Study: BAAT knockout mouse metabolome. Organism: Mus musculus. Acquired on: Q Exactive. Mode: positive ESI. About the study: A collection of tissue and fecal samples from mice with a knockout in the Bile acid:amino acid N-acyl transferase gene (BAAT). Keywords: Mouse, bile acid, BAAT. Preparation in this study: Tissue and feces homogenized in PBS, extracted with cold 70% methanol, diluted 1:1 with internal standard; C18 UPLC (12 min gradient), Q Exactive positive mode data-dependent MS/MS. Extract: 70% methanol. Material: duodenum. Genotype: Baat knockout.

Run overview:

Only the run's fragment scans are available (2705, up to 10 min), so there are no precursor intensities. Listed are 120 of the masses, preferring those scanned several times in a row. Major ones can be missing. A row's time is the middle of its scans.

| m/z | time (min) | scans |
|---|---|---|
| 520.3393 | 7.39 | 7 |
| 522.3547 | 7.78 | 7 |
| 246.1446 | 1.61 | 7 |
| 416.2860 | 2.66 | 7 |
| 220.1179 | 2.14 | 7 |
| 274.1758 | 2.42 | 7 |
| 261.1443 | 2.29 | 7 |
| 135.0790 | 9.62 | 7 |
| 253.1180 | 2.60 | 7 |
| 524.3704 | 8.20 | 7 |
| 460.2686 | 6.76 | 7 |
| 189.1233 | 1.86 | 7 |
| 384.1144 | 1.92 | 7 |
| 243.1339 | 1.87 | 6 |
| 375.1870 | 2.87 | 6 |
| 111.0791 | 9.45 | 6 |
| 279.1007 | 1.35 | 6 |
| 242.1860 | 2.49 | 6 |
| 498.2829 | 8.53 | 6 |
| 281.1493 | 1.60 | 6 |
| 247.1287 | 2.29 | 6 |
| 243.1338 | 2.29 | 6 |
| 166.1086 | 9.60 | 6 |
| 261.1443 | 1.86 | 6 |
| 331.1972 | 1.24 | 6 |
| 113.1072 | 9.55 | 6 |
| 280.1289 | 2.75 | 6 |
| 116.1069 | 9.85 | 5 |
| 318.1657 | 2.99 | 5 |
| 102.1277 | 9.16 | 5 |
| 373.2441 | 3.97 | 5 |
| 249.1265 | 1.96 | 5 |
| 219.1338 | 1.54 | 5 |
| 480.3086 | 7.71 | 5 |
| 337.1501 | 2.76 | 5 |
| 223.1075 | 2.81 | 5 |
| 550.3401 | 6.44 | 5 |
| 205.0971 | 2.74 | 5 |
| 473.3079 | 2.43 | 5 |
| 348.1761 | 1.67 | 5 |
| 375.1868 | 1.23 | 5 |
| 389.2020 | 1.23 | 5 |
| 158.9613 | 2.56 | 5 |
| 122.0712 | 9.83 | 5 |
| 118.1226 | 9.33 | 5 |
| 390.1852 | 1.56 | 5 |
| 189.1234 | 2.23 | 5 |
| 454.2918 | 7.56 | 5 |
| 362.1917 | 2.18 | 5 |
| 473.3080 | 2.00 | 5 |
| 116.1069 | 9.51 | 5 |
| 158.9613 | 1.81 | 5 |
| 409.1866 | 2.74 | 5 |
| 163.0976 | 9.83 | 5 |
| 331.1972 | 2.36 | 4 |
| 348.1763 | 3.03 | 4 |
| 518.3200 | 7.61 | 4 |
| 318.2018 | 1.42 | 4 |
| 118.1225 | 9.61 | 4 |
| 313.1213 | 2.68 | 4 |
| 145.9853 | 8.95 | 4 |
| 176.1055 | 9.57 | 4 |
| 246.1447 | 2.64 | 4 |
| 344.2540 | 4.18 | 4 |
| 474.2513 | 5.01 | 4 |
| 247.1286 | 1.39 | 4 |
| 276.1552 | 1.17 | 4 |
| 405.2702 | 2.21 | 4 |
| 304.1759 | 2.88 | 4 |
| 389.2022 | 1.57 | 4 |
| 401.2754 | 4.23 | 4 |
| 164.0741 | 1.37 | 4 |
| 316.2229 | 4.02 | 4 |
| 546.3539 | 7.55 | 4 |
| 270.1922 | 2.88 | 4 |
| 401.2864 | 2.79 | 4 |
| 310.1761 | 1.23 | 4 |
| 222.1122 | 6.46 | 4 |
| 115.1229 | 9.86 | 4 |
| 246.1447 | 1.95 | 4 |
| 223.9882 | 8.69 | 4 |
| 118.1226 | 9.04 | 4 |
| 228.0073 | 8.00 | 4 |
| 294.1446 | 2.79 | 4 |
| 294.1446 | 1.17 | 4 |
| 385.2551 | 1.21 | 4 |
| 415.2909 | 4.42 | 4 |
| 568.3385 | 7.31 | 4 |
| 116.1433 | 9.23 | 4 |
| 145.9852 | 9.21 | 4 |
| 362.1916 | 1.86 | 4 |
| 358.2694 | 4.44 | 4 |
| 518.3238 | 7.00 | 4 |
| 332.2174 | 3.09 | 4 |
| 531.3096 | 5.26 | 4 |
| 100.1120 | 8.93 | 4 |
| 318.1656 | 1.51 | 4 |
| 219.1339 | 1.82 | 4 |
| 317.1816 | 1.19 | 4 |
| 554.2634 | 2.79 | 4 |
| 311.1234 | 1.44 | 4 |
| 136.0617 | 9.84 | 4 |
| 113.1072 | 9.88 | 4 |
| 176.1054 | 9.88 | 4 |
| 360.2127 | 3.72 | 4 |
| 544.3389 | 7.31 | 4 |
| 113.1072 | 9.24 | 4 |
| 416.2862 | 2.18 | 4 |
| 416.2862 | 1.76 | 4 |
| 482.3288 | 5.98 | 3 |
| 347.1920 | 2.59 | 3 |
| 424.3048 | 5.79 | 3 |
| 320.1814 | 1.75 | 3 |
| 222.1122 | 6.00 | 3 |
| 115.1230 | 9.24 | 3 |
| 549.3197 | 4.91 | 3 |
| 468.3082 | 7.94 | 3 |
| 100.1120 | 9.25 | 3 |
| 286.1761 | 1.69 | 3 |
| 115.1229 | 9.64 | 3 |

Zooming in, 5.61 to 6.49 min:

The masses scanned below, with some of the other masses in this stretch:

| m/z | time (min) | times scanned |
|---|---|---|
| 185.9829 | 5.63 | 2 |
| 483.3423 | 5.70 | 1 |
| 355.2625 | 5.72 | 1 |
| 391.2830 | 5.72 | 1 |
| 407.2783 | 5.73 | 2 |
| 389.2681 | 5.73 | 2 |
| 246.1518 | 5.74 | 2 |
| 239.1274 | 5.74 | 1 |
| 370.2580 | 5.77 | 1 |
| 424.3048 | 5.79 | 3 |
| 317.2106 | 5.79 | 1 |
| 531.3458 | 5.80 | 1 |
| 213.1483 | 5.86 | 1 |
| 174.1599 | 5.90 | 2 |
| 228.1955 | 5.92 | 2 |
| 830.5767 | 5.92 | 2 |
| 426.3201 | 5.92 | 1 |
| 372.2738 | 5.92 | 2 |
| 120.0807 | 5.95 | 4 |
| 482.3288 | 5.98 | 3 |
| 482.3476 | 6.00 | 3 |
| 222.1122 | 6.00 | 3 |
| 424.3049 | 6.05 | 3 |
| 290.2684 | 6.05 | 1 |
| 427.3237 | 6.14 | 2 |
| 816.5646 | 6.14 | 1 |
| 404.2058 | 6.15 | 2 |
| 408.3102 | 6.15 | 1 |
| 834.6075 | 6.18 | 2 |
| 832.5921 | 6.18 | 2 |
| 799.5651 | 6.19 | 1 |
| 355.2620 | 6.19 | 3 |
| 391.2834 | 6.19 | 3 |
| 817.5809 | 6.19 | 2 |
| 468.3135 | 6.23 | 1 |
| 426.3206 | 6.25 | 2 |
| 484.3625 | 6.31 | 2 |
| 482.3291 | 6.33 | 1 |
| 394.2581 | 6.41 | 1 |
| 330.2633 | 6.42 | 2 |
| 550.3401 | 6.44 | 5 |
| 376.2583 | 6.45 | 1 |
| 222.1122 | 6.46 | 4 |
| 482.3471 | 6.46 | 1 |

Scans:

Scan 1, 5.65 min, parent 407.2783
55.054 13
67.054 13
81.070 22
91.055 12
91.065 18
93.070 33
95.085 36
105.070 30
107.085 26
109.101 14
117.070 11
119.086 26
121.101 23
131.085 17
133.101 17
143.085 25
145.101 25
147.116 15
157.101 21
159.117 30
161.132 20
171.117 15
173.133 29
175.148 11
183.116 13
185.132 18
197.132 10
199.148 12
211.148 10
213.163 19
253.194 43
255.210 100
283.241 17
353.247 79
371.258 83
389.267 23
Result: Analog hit: cholic acid | CC(CCC(=O)O)C1CCC2C3C(O)CC4CC(O)CCC4(C)C3CC(O)C12C | [M+H-H2O]+ | delta +15.9949 | +O. That gives C24H39O5+. The scaffold is a hypothesis.
Peak assignments:
- 55.054 C4H7+
- 67.054 C5H7+
- 81.070 C6H9+
- 91.055 C7H7+
- 93.070 C7H9+
- 95.085 C7H11+
- 105.070 C8H9+
- 107.085 C8H11+
- 109.101 C8H13+
- 117.070 C9H9+
- 119.086 C9H11+
- 121.101 C9H13+
- 131.085 C10H11+
- 133.101 C10H13+
- 143.085 C11H11+
- 145.101 C11H13+
- 147.116 C11H15+
- 157.101 C12H13+
- 159.117 C12H15+
- 161.132 C12H17+
- 171.117 C13H15+
- 173.133 C13H17+
- 175.148 C13H19+
- 183.116 C14H15+
- 185.132 C14H17+
- 199.148 C15H19+
- 213.163 C16H21+
- 353.247 C24H33O2+ (loss of 3 H2O)
- 371.258 C24H35O3+ (loss of 2 H2O)
- 389.267 C24H37O4+ (loss of H2O)

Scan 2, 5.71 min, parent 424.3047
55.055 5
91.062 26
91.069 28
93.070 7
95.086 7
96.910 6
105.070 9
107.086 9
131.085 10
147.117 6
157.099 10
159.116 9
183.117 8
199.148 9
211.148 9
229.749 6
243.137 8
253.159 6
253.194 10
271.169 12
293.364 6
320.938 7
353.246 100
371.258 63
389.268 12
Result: Ion formula C24H42NO5+; adduct and structure open. Estimated probability 0.99. Class: Steroids and steroid derivatives.
Peak assignments:
- 55.055 C4H7+
- 93.070 C7H9+
- 95.086 C7H11+
- 105.070 C8H9+
- 107.086 C8H11+
- 131.085 C10H11+
- 147.117 C11H15+
- 159.116 C12H15+
- 183.117 C14H15+
- 199.148 C15H19+
- 211.148 C16H19+
- 353.246 C24H33O2+
- 371.258 C24H35O3+ (loss of 2 H2O + NH3)
- 389.268 C24H37O4+ (loss of H2O + NH3)

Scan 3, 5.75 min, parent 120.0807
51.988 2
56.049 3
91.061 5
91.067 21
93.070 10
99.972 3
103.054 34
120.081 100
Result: Ion formula C8H10N+; adduct and structure open. May be an in-source fragment. Estimated probability 1.00.
Peak assignments:
- 56.049 C3H6N+ (loss of C5H4)
- 93.070 C7H9+ (loss of HCN)
- 103.054 C8H7+ (loss of NH3)
- 120.081 C8H10N+ (precursor)

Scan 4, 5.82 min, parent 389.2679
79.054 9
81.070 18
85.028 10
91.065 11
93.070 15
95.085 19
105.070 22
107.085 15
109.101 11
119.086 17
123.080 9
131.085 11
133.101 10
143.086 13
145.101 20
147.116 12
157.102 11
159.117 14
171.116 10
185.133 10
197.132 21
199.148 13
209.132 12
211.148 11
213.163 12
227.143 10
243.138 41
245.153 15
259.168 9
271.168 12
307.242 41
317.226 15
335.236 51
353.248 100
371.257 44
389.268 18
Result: Ion formula C24H37O4+; adduct and structure open. Estimated probability 1.00.
Peak assignments:
- 79.054 C6H7+
- 81.070 C6H9+
- 85.028 C4H5O2+
- 93.070 C7H9+
- 95.085 C7H11+
- 105.070 C8H9+
- 107.085 C8H11+
- 109.101 C8H13+
- 119.086 C9H11+
- 123.080 C8H11O+
- 131.085 C10H11+
- 133.101 C10H13+
- 143.086 C11H11+
- 145.101 C11H13+
- 147.116 C11H15+
- 157.102 C12H13+
- 159.117 C12H15+
- 171.116 C13H15+
- 185.133 C14H17+
- 197.132 C15H17+
- 199.148 C15H19+
- 209.132 C16H17+
- 211.148 C16H19+
- 213.163 C16H21+
- 227.143 C16H19O+
- 243.138 C16H19O2+
- 245.153 C16H21O2+
- 271.168 C18H23O2+
- 307.242 C23H31+
- 317.226 C24H29+
- 335.236 C24H31O+ (loss of 3 H2O)
- 353.248 C24H33O2+ (loss of 2 H2O)
- 371.257 C24H35O3+ (loss of H2O)
- 389.268 C24H37O4+ (precursor)

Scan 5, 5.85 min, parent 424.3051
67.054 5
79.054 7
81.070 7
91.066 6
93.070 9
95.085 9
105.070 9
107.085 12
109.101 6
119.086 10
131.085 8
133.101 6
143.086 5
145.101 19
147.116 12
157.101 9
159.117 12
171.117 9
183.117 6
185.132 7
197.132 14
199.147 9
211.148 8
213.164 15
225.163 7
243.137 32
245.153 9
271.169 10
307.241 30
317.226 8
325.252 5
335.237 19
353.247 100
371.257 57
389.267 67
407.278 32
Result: Ion formula C24H42NO5+; adduct and structure open. Estimated probability 1.00.
Peak assignments:
- 67.054 C5H7+
- 79.054 C6H7+
- 81.070 C6H9+
- 93.070 C7H9+
- 95.085 C7H11+
- 105.070 C8H9+
- 107.085 C8H11+
- 109.101 C8H13+
- 119.086 C9H11+
- 131.085 C10H11+
- 133.101 C10H13+
- 143.086 C11H11+
- 145.101 C11H13+
- 147.116 C11H15+
- 157.101 C12H13+
- 159.117 C12H15+
- 171.117 C13H15+
- 183.117 C14H15+
- 185.132 C14H17+
- 197.132 C15H17+
- 199.147 C15H19+
- 211.148 C16H19+
- 213.164 C16H21+
- 225.163 C17H21+
- 307.241 C23H31+
- 325.252 C23H33O+
- 335.237 C24H31O+
- 353.247 C24H33O2+
- 371.257 C24H35O3+ (loss of 2 H2O + NH3)
- 389.267 C24H37O4+ (loss of H2O + NH3)
- 407.278 C24H39O5+ (loss of NH3)

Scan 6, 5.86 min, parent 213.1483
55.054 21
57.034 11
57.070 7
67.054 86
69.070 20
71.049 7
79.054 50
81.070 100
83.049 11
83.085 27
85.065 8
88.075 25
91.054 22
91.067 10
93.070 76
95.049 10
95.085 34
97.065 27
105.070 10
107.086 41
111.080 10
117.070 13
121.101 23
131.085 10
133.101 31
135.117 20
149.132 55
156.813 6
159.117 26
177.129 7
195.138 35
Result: Ion formula C12H21O3+; adduct and structure open. Estimated probability 1.00.
Peak assignments:
- 55.054 C4H7+
- 57.034 C3H5O+
- 57.070 C4H9+
- 67.054 C5H7+
- 69.070 C5H9+
- 71.049 C4H7O+
- 79.054 C6H7+
- 81.070 C6H9+
- 83.049 C5H7O+
- 83.085 C6H11+
- 85.065 C5H9O+
- 91.054 C7H7+
- 93.070 C7H9+
- 95.049 C6H7O+
- 95.085 C7H11+
- 97.065 C6H9O+
- 105.070 C8H9+
- 107.086 C8H11+
- 111.080 C7H11O+
- 117.070 C9H9+
- 121.101 C9H13+ (loss of C3H8O3)
- 131.085 C10H11+
- 133.101 C10H13+
- 135.117 C10H15+ (loss of C2H6O3)
- 149.132 C11H17+ (loss of CH2O2 + H2O)
- 159.117 C12H15+ (loss of 3 H2O)
- 195.138 C12H19O2+ (loss of H2O)

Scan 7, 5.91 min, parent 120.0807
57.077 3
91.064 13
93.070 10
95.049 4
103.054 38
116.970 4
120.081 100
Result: Ion formula C8H10N+; adduct and structure open. Estimated probability 1.00.
Peak assignments:
- 93.070 C7H9+ (loss of HCN)
- 103.054 C8H7+ (loss of NH3)
- 120.081 C8H10N+ (precursor)

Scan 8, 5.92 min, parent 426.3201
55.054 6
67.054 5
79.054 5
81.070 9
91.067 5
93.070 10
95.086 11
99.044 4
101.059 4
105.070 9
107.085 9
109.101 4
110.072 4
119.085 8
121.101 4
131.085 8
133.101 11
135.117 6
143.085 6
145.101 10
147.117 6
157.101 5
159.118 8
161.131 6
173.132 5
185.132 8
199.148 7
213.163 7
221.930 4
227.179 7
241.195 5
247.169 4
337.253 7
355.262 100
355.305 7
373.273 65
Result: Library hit: cholic acid; C24H40O5; [M+NH4]+; CC(CCC(=O)O)C1CCC2C3C(O)CC4CC(O)CCC4(C)C3CC(O)C12C.
Peak assignments:
- 55.054 C4H7+
- 67.054 C5H7+
- 79.054 C6H7+
- 81.070 C6H9+
- 93.070 C7H9+
- 95.086 C7H11+
- 101.059 C5H9O2+
- 105.070 C8H9+
- 107.085 C8H11+
- 109.101 C8H13+
- 119.085 C9H11+
- 121.101 C9H13+
- 131.085 C10H11+
- 133.101 C10H13+
- 143.085 C11H11+
- 145.101 C11H13+
- 147.117 C11H15+
- 157.101 C12H13+
- 159.118 C12H15+
- 173.132 C13H17+
- 185.132 C14H17+
- 199.148 C15H19+
- 213.163 C16H21+
- 227.179 C17H23+
- 337.253 C24H33O+
- 355.262 C24H35O2+
- 373.273 C24H37O3+ (loss of 2 H2O + NH3)

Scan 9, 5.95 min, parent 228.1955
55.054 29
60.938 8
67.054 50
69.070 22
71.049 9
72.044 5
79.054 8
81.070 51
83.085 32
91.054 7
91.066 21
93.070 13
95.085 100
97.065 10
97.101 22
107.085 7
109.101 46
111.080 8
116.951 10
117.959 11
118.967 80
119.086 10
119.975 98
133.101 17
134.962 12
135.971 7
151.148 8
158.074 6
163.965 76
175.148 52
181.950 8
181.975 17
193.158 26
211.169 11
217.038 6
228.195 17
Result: Ion formula C13H26NO2+; adduct and structure open. Estimated probability 0.99.
Peak assignments:
- 55.054 C4H7+
- 67.054 C5H7+
- 69.070 C5H9+
- 71.049 C4H7O+
- 72.044 C3H6NO+
- 79.054 C6H7+
- 81.070 C6H9+
- 83.085 C6H11+
- 91.054 C7H7+
- 93.070 C7H9+
- 95.085 C7H11+
- 97.065 C6H9O+
- 97.101 C7H13+
- 107.085 C8H11+
- 109.101 C8H13+
- 111.080 C7H11O+
- 119.086 C9H11+
- 133.101 C10H13+
- 151.148 C11H19+ (loss of C2H7NO2)
- 175.148 C13H19+ (loss of 2 H2O + NH3)
- 193.158 C13H21O+ (loss of H2O + NH3)
- 211.169 C13H23O2+ (loss of NH3)
- 228.195 C13H26NO2+ (precursor)

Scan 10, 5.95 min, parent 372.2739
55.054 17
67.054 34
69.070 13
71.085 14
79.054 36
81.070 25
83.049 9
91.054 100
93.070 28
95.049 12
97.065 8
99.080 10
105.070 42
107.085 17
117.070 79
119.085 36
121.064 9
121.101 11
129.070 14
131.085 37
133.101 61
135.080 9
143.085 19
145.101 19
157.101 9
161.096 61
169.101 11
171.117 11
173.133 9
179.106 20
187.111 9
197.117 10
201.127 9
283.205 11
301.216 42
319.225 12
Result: Likely formula C20H34O5 ([M+NH4]+, ion C20H38NO5+). Estimated probability 0.96.
Peak assignments:
- 55.054 C4H7+
- 67.054 C5H7+
- 69.070 C5H9+
- 71.085 C5H11+
- 79.054 C6H7+
- 81.070 C6H9+
- 83.049 C5H7O+
- 91.054 C7H7+
- 93.070 C7H9+
- 95.049 C6H7O+
- 97.065 C6H9O+
- 99.080 C6H11O+
- 105.070 C8H9+
- 107.085 C8H11+
- 117.070 C9H9+
- 119.085 C9H11+
- 121.064 C8H9O+
- 121.101 C9H13+
- 129.070 C10H9+
- 131.085 C10H11+
- 133.101 C10H13+
- 135.080 C9H11O+
- 143.085 C11H11+
- 145.101 C11H13+
- 157.101 C12H13+
- 161.096 C11H13O+
- 169.101 C13H13+
- 171.117 C13H15+
- 173.133 C13H17+
- 179.106 C11H15O2+
- 187.111 C13H15O+
- 197.117 C11H17O3+
- 201.127 C14H17O+
- 283.205 C20H27O+
- 301.216 C20H29O2+
Ranked candidates for C20H34O5 [M+NH4]+:
- 0.36 13,14-dihydro-15-keto-PGF2alpha (LMFA03010027), CCCCCC(=O)CCC1C(O)CC(O)C1CC=CCCCC(=O)O
- 0.64 something else

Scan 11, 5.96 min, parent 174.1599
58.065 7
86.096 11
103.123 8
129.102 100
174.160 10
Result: Ion formula C8H20N3O+; adduct and structure open. Estimated probability 1.00.
Peak assignments:
- 58.065 C3H8N+
- 86.096 C5H12N+ (loss of C3H8N2O)
- 103.123 C5H15N2+ (loss of C3H5NO)
- 129.102 C6H13N2O+ (loss of C2H7N)
- 174.160 C8H20N3O+ (precursor)
Ranked candidates for C8H19N3O [M+H]+:
- 0.20 1-[3-(dimethylamino)propyl]-3-ethylurea, CCNC(=O)NCCCN(C)C
- 0.80 something else

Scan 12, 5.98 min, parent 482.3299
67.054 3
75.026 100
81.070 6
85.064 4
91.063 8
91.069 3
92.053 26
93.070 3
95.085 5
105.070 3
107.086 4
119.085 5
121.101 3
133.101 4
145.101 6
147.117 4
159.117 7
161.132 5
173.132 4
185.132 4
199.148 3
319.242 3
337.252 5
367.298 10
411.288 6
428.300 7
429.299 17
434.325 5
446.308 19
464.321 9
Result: Likely formula C27H47NO4S ([M+H]+, ion C27H48NO4S+). Estimated probability 0.93.
Peak assignments:
- 75.026 C3H7S+
- 81.070 C6H9+
- 92.053 C3H10NS+
- 95.085 C7H11+
- 107.086 C8H11+
- 119.085 C9H11+
- 145.101 C11H13+
- 147.117 C11H15+
- 159.117 C12H15+
- 161.132 C12H17+
- 337.252 C24H33O+
- 367.298 C26H39O+
- 434.325 C26H44NO4+ (loss of CH4S)
- 446.308 C27H44NO2S+ (loss of 2 H2O)
Ranked candidates for C27H47NO4S [M+H]+:
- 0.45 CSCCNC(=O)CCC(C)C1CCC2C3C(O)CC4CC(O)CCC4(C)C3CC(O)C12C
- 0.14 CSCCNC(=O)CCC(C)C1CCC2C3C(O)C(O)C4CC(O)CCC4(C)C3CCC12C
- 0.03 CSCCNC(=O)CCC(C)C1C(O)CC2C3C(O)CC4CC(O)CCC4(C)C3CCC21C (in silico)
- 0.38 something else

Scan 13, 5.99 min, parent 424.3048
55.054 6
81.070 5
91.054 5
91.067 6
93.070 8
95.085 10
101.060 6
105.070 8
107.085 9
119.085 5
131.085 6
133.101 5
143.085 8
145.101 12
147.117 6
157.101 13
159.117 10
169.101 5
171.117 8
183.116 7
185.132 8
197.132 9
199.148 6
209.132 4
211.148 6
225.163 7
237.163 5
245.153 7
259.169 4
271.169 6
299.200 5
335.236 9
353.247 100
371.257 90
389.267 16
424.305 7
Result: [M+NH4]+ of C24H38O5. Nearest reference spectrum 3-Dehydrocholic acid, CC(CCC(=O)O)C1CCC2C3C(O)CC4CC(=O)CCC4(C)C3CC(O)C12C; the fit is partial, so an isomer is as likely.
Peak assignments:
- 55.054 C4H7+
- 81.070 C6H9+
- 91.054 C7H7+
- 93.070 C7H9+
- 95.085 C7H11+
- 101.060 C5H9O2+
- 105.070 C8H9+
- 107.085 C8H11+
- 119.085 C9H11+
- 131.085 C10H11+
- 133.101 C10H13+
- 143.085 C11H11+
- 145.101 C11H13+
- 147.117 C11H15+
- 157.101 C12H13+
- 159.117 C12H15+
- 169.101 C13H13+
- 171.117 C13H15+
- 183.116 C14H15+
- 185.132 C14H17+
- 197.132 C15H17+
- 199.148 C15H19+
- 209.132 C16H17+
- 211.148 C16H19+
- 225.163 C17H21+
- 335.236 C24H31O+
- 353.247 C24H33O2+
- 371.257 C24H35O3+ (loss of 2 H2O + NH3)
- 424.305 C24H42NO5+ (precursor)

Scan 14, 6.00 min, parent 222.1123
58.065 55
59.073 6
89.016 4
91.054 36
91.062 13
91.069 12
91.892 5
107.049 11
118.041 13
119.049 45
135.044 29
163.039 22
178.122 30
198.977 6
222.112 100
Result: Ion formula C12H16NO3+; adduct and structure open. Estimated probability 1.00.
Peak assignments:
- 58.065 C3H8N+
- 91.054 C7H7+
- 107.049 C7H7O+
- 118.041 C8H6O+•
- 119.049 C8H7O+
- 135.044 C8H7O2+ (loss of C4H9NO)
- 163.039 C9H7O3+ (loss of C3H9N)
- 178.122 C11H16NO+ (loss of CO2)
- 222.112 C12H16NO3+ (precursor)

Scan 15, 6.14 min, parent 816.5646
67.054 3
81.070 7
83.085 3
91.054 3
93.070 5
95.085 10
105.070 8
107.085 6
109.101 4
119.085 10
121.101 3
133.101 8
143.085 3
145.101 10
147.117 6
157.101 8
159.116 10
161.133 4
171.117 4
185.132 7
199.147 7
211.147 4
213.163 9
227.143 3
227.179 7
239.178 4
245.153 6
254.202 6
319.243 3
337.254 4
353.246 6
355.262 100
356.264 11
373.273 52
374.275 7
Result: By mass alone: 159.116 C12H15+, 157.101 C12H13+, 147.117 C11H15+, 145.101 C11H13+, 133.101 C10H13+, 119.085 C9H11+, 107.085 C8H11+, 105.070 C8H9+, 95.085 C7H11+, 93.070 C7H9+, 81.070 C6H9+. No formula scored well. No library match.

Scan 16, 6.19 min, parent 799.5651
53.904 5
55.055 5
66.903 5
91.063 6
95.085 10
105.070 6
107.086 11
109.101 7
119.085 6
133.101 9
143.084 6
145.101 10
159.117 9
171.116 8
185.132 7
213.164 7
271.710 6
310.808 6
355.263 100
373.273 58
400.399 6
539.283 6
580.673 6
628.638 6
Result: By mass alone: 159.117 C12H15+, 145.101 C11H13+, 133.101 C10H13+, 119.085 C9H11+, 109.101 C8H13+, 107.086 C8H11+, 105.070 C8H9+, 95.085 C7H11+, 55.055 C4H7+. No formula scored well. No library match.

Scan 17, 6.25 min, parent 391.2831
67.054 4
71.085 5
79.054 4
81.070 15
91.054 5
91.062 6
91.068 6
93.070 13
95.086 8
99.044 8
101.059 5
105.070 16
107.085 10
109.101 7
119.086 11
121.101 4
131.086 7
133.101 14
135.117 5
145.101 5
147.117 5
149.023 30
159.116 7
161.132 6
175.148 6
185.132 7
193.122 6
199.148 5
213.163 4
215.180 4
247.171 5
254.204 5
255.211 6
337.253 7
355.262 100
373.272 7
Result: Ion formula C24H39O4+; adduct and structure open. Estimated probability 1.00. Class: Steroids and steroid derivatives.
Peak assignments:
- 67.054 C5H7+
- 71.085 C5H11+
- 79.054 C6H7+
- 81.070 C6H9+
- 91.054 C7H7+
- 93.070 C7H9+
- 95.086 C7H11+
- 99.044 C5H7O2+
- 101.059 C5H9O2+
- 105.070 C8H9+
- 107.085 C8H11+
- 109.101 C8H13+
- 119.086 C9H11+
- 121.101 C9H13+
- 131.086 C10H11+
- 133.101 C10H13+
- 135.117 C10H15+
- 145.101 C11H13+
- 147.117 C11H15+
- 149.023 C8H5O3+
- 159.116 C12H15+
- 161.132 C12H17+
- 175.148 C13H19+
- 185.132 C14H17+
- 193.122 C12H17O2+
- 199.148 C15H19+
- 213.163 C16H21+
- 215.180 C16H23+
- 255.211 C19H27+
- 337.253 C24H33O+ (loss of 3 H2O)
- 355.262 C24H35O2+ (loss of 2 H2O)
- 373.272 C24H37O3+ (loss of H2O)

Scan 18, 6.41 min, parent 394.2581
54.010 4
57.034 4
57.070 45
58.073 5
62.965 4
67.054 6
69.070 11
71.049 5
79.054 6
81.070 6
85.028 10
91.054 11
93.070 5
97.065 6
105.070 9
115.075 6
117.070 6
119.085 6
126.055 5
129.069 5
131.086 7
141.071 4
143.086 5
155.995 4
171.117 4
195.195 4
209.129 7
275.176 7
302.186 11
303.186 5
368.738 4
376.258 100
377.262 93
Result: Best ion formula, uncertain: C22H36NO5+. Much of the strong signal is not assigned to this ion.

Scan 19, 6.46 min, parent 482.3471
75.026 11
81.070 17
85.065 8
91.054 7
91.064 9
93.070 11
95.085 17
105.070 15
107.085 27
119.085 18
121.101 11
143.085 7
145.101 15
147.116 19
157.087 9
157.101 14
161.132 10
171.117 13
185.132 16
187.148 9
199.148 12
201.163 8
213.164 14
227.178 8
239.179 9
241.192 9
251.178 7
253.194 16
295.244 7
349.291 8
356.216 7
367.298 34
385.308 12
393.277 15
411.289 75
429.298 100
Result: Likely formula C27H44O6 ([M+NH4]+, ion C27H48NO6+). Estimated probability 0.98. Class: Steroids and steroid derivatives.
Peak assignments:
- 81.070 C6H9+
- 85.065 C5H9O+
- 91.054 C7H7+
- 93.070 C7H9+
- 95.085 C7H11+
- 105.070 C8H9+
- 107.085 C8H11+
- 119.085 C9H11+
- 121.101 C9H13+
- 143.085 C11H11+
- 145.101 C11H13+
- 147.116 C11H15+
- 157.101 C12H13+
- 161.132 C12H17+
- 171.117 C13H15+
- 185.132 C14H17+
- 187.148 C14H19+
- 199.148 C15H19+
- 201.163 C15H21+
- 213.164 C16H21+
- 239.179 C18H23+
- 367.298 C26H39O+
- 411.289 C27H39O3+
- 429.298 C27H41O4+ (loss of 2 H2O + NH3)
Ranked candidates for C27H44O6 [M+NH4]+:
- 0.13 CC(C(=O)O)C(=O)CCC(C)C1CCC2C3C(O)CC4CC(O)CCC4(C)C3CC(O)C12C (in silico)
- 0.04 CC(CC=CC(CO)C(=O)O)C1CCC2C3C(O)CC4CC(O)CCC4(C)C3CC(O)C12C
- 0.83 something else

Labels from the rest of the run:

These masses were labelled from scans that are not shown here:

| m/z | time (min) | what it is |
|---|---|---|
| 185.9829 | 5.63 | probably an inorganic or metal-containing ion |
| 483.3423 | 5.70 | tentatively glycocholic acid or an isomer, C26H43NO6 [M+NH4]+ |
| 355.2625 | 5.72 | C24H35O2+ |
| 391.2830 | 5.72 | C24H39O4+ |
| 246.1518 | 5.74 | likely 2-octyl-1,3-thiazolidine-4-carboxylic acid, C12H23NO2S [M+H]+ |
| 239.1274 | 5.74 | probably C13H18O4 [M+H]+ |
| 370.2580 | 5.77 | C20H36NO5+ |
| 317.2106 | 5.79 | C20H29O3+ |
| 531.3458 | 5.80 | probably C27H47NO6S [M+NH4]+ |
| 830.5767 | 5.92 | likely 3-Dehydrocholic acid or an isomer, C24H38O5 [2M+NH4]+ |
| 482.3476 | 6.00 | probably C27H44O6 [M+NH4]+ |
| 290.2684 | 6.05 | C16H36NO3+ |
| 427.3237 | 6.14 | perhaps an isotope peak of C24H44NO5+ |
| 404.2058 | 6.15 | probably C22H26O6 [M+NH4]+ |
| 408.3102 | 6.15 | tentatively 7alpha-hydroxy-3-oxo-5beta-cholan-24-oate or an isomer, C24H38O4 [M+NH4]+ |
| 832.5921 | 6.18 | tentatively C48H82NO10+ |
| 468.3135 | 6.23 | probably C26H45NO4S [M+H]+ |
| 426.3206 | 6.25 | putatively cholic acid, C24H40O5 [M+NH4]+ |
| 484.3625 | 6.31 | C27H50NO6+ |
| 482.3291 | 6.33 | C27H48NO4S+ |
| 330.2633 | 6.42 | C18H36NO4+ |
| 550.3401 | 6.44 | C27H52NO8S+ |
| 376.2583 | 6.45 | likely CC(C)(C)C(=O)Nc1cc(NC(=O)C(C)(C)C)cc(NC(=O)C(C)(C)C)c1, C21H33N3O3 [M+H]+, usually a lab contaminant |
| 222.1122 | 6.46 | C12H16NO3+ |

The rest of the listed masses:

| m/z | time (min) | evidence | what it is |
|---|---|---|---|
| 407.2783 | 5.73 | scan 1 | C24H39O5+ |
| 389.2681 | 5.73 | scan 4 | C24H37O4+ |
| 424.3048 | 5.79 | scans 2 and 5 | C24H42NO5+ |
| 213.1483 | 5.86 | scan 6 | C12H21O3+ |
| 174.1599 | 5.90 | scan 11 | C8H20N3O+ |
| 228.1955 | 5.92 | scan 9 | C13H26NO2+ |
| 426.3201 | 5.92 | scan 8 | putatively cholic acid, C24H40O5 [M+NH4]+ |
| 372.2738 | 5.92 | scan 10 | probably C20H34O5 [M+NH4]+ |
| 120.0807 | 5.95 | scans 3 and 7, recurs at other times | C8H10N+ (perhaps background, or a peak's tail) |
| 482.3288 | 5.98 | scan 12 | probably C27H47NO4S [M+H]+ |
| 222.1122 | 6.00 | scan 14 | C12H16NO3+ |
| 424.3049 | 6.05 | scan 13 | tentatively 3-Dehydrocholic acid or an isomer, C24H38O5 [M+NH4]+ |
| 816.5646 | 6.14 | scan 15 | not assigned |
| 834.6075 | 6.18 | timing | probably [2M+NH4]+ of the molecule that gives 426.3206 (putatively cholic acid) |
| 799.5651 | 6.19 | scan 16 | not assigned |
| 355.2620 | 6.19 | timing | probably [M+H-2H2O]+ of the molecule that gives 408.3102 (tentatively 7alpha-hydroxy-3-oxo-5beta-cholan-24-oate or an isomer) |
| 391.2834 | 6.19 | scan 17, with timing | probably [M+H-H2O]+ of the molecule that gives 426.3206 (putatively cholic acid) |
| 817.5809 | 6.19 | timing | probably [2M+H]+ of the molecule that gives 426.3206 (putatively cholic acid) |
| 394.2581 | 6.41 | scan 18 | tentatively C22H36NO5+ (the spectrum may be mixed) |
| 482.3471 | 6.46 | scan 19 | probably C27H44O6 [M+NH4]+ |

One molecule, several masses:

- At 6.15 min, 2 masses probably come from one molecule, tentatively 7alpha-hydroxy-3-oxo-5beta-cholan-24-oate or an isomer (C24H38O4): 408.3102 [M+NH4]+ and 355.2620 [M+H-2H2O]+.
- At 6.25 min, 4 masses probably come from one molecule, putatively cholic acid (C24H40O5): 426.3206 [M+NH4]+, 391.2834 [M+H-H2O]+, 817.5809 [2M+H]+ and 834.6075 [2M+NH4]+.